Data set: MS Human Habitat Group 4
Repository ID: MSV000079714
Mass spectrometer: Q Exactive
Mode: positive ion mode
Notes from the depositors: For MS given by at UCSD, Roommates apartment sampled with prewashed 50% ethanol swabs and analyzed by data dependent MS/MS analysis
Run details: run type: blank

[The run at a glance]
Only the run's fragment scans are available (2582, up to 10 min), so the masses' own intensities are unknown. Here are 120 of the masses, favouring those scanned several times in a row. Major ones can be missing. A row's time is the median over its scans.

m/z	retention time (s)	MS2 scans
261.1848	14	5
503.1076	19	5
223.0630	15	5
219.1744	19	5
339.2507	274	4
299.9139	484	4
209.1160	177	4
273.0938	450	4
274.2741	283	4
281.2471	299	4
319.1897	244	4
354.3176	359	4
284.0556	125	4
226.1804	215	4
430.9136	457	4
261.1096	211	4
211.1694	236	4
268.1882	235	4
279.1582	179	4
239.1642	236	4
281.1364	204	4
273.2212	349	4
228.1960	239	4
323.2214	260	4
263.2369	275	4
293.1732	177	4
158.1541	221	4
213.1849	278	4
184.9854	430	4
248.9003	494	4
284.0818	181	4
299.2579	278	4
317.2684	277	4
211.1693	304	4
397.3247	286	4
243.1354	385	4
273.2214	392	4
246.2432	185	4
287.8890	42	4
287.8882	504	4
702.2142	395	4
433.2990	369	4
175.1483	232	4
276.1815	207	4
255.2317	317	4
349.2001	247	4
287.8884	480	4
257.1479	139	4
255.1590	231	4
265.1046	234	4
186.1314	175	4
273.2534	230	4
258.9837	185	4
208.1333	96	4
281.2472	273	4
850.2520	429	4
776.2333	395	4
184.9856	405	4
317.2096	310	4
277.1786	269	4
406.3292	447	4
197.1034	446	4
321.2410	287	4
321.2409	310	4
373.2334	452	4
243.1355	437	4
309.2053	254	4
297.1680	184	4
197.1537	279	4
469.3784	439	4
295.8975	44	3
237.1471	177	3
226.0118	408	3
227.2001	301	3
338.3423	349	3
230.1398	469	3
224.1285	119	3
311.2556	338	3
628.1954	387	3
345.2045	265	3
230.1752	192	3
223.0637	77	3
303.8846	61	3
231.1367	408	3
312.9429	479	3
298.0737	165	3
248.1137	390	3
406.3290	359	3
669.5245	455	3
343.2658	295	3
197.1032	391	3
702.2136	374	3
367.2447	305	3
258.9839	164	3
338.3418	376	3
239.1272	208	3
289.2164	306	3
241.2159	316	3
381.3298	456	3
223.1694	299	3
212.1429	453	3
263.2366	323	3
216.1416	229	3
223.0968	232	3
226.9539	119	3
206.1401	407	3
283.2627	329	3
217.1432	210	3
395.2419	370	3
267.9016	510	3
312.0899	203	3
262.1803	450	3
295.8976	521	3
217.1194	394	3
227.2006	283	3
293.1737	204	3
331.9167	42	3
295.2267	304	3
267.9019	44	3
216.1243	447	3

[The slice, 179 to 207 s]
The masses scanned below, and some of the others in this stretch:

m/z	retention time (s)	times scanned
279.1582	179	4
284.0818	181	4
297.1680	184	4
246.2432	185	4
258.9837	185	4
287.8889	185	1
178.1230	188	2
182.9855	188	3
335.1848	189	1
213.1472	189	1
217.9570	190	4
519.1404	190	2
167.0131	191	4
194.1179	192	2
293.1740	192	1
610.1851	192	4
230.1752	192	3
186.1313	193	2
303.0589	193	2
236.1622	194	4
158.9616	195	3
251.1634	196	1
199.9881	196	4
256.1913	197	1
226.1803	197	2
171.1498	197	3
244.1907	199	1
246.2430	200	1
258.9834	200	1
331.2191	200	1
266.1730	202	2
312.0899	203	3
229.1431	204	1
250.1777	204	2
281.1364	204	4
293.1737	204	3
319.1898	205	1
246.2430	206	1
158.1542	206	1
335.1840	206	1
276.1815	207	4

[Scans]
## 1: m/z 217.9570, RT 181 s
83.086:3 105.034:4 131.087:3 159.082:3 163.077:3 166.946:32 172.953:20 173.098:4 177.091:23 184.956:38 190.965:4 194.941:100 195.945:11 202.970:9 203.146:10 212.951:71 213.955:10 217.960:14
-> Reads as inorganic or metal-containing ion.

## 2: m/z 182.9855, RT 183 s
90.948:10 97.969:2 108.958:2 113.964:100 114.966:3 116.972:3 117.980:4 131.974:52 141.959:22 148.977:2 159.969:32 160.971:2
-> Reads as inorganic or metal-containing ion.

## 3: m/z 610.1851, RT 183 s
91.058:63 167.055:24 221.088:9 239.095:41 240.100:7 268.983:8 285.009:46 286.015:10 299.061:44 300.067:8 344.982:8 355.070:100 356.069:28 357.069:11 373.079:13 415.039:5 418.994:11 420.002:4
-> Reads as siloxane background ion.

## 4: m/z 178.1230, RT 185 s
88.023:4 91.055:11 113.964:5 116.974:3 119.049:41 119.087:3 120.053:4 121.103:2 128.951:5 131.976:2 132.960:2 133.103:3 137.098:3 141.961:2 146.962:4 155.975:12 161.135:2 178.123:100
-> Composition C11H16NO+; not identified further.
Peaks:
  m/z 178.123 C11H16NO+ precursor
  m/z 119.049 C8H7O+ (C3H9N lost)
  m/z 91.055 C7H7+ (C4H9NO lost)

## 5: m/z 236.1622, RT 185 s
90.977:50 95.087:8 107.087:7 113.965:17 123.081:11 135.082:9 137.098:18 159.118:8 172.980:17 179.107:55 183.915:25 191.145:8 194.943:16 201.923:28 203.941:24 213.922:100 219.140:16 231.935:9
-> Reads as inorganic or metal-containing ion.

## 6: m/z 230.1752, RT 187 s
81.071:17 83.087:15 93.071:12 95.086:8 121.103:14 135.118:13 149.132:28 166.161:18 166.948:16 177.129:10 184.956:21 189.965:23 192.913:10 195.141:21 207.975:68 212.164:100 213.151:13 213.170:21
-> Composition C12H24NO3+; not identified further.

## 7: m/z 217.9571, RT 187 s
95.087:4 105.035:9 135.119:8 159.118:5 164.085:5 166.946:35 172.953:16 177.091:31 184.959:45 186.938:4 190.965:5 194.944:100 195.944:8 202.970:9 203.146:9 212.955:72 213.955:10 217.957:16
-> Reads as inorganic or metal-containing ion.

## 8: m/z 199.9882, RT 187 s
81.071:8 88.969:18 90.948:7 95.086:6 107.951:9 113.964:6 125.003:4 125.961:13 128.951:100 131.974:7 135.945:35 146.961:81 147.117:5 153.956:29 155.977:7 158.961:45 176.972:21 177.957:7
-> Reads as inorganic or metal-containing ion.

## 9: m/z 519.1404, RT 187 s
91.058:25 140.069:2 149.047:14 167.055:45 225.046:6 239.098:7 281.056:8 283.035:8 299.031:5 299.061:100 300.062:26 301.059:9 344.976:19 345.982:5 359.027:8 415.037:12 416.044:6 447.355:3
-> Reads as siloxane background ion.

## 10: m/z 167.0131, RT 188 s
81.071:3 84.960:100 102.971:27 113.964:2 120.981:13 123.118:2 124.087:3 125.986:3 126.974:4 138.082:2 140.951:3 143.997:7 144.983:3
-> Reads as inorganic or metal-containing ion.

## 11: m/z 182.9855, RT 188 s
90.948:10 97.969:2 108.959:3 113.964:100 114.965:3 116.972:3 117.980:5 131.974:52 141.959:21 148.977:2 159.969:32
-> Reads as inorganic or metal-containing ion.

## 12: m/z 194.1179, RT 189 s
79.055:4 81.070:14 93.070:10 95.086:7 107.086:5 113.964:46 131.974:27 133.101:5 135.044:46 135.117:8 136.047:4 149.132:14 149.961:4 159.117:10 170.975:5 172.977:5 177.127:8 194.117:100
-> Composition C11H16NO2+; not identified further.

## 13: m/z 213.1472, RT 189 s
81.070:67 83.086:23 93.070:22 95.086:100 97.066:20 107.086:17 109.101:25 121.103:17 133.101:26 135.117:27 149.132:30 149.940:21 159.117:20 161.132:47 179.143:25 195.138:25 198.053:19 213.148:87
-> Level 4: C12H21O3+.
Peaks:
  m/z 213.148 C12H21O3+ precursor
  m/z 195.138 C12H19O2+ (H2O lost)
  m/z 159.117 C12H15+ (3 H2O lost)
  m/z 149.132 C11H17+ (CH2O2 + H2O lost)
  m/z 135.117 C10H15+ (C2H6O3 lost)
  m/z 133.101 C10H13+
  m/z 109.101 C8H13+ (C4H8O3 lost)
  m/z 107.086 C8H11+ (C4H10O3 lost)
  m/z 95.086 C7H11+ (C5H10O3 lost)
  m/z 93.070 C7H9+ (C5H12O3 lost)
  m/z 83.086 C6H11+ (C6H10O3 lost)
  m/z 81.070 C6H9+ (C6H12O3 lost)

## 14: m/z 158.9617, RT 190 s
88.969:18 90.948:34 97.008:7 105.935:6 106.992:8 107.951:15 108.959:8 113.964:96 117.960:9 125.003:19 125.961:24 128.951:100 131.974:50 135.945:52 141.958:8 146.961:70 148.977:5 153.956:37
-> Reads as salt cluster ion.

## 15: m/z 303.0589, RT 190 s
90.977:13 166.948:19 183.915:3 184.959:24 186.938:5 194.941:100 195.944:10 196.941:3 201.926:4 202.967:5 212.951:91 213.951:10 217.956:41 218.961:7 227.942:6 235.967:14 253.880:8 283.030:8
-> Reads as inorganic or metal-containing ion.

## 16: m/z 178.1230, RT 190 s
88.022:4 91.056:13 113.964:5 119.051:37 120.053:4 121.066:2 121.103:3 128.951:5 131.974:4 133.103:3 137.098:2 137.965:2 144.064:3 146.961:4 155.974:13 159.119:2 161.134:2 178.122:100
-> Composition C11H16NO+; not identified further. A better scan would help confirm this.

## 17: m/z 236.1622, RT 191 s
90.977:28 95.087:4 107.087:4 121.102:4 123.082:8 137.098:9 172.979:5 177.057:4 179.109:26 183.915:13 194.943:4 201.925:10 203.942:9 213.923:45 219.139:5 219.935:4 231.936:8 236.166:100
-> Reads as inorganic or metal-containing ion. A better scan would help confirm this.

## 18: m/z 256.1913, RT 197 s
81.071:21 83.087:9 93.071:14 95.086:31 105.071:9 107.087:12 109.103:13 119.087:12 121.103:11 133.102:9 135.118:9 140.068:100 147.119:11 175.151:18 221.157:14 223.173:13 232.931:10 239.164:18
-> Low-mass fragments fit 95.086 C7H11+.

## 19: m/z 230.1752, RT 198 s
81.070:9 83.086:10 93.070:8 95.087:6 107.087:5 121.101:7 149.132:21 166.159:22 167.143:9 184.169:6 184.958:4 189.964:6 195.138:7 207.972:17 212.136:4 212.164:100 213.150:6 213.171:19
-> Likely formula C12H23NO3 ([M+H]+, ion C12H24NO3+). Likely class: Fatty Acyls.
Peaks:
  m/z 212.164 C12H22NO2+ (H2O lost)
  m/z 195.138 C12H19O2+ (H2O + NH3 lost)
  m/z 184.169 C11H22NO+ (CH2O2 lost)
  m/z 167.143 C11H19O+ (CH5NO2 lost)
  m/z 166.159 C11H20N+ (CH2O2 + H2O lost)
  m/z 149.132 C11H17+
  m/z 121.101 C9H13+
  m/z 93.070 C7H9+
  m/z 83.086 C6H11+ (C6H13NO3 lost)
  m/z 81.070 C6H9+ (C6H15NO3 lost)
Candidates for C12H23NO3 [M+H]+, with the chance of each:
  12-amino-12-oxododecanoic acid, NC(=O)CCCCCCCCCCC(=O)O (in silico): 0.21
  something else: 0.79

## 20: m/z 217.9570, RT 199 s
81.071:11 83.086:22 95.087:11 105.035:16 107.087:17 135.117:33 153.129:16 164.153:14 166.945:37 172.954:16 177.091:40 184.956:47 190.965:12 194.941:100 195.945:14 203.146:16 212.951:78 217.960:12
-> Reads as inorganic or metal-containing ion.

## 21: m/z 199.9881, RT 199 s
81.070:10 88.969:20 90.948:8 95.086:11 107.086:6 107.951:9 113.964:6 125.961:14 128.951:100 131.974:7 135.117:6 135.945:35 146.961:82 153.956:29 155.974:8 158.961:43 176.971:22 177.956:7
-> Reads as inorganic or metal-containing ion.

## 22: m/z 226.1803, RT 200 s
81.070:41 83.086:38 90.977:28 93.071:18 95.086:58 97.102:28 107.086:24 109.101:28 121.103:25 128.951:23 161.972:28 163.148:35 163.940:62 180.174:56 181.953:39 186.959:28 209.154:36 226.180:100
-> Ion formula probably C13H24NO2+. Another ion of the same compound would help confirm this.

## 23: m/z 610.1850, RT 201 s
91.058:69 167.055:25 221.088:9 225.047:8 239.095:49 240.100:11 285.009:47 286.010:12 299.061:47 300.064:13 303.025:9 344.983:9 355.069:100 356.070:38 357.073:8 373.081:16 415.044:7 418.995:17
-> Reads as siloxane background ion.

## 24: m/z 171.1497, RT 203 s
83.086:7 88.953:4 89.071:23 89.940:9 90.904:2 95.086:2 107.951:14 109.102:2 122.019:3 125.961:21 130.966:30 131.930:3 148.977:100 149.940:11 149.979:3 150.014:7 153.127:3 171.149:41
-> Ion formula probably C9H19N2O+. The call may need more than this one scan. Some main peaks are unassigned, so the spectrum may be mixed.

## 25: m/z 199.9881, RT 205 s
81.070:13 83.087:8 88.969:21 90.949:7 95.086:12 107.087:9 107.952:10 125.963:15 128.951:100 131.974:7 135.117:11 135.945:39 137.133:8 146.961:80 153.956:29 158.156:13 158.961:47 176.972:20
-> Reads as inorganic or metal-containing ion.

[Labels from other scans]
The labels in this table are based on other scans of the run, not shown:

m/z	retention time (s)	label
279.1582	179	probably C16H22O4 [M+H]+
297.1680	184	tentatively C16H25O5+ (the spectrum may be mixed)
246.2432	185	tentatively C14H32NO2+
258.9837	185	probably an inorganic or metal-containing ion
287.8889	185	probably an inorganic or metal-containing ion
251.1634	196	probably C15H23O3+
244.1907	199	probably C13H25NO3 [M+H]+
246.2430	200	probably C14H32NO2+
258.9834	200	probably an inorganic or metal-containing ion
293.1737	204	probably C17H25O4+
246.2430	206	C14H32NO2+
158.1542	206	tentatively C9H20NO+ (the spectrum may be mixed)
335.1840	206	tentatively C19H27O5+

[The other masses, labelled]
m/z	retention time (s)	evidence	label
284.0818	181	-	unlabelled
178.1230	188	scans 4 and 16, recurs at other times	C11H16NO+ (perhaps background, or a peak's tail)
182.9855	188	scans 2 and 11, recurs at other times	probably an inorganic or metal-containing ion (perhaps background, or a peak's tail)
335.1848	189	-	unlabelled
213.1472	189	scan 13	C12H21O3+
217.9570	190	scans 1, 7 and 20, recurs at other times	probably an inorganic or metal-containing ion (perhaps background, or a peak's tail)
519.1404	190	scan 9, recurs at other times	probably a siloxane background ion (perhaps background, or a peak's tail)
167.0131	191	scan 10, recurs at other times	probably an inorganic or metal-containing ion (perhaps background, or a peak's tail)
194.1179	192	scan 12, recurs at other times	probably C11H16NO2+ (perhaps background, or a peak's tail)
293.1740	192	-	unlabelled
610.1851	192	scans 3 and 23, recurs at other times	probably a siloxane background ion (perhaps background, or a peak's tail)
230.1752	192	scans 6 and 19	probably C12H23NO3 [M+H]+
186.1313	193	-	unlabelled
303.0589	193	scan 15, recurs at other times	probably an inorganic or metal-containing ion (perhaps background, or a peak's tail)
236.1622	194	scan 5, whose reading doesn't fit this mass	unlabelled
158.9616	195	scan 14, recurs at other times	probably a salt cluster ion (perhaps background, or a peak's tail)
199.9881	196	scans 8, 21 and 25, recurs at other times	probably an inorganic or metal-containing ion (perhaps background, or a peak's tail)
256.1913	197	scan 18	unlabelled
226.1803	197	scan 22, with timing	probably [M+H-H2O]+ of the molecule that gives 244.1907 (C13H25NO3)
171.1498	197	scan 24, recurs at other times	tentatively C9H19N2O+ (the spectrum may be mixed) (perhaps background, or a peak's tail)
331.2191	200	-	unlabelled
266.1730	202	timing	probably [M+Na]+ of the molecule that gives 244.1907 (C13H25NO3)
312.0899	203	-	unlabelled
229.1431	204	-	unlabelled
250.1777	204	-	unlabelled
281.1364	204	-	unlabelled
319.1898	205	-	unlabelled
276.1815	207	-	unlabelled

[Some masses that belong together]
- At 199 s, 3 masses probably come from one molecule, C13H25NO3: 244.1907 [M+H]+, 266.1730 [M+Na]+ and 226.1803 [M+H-H2O]+.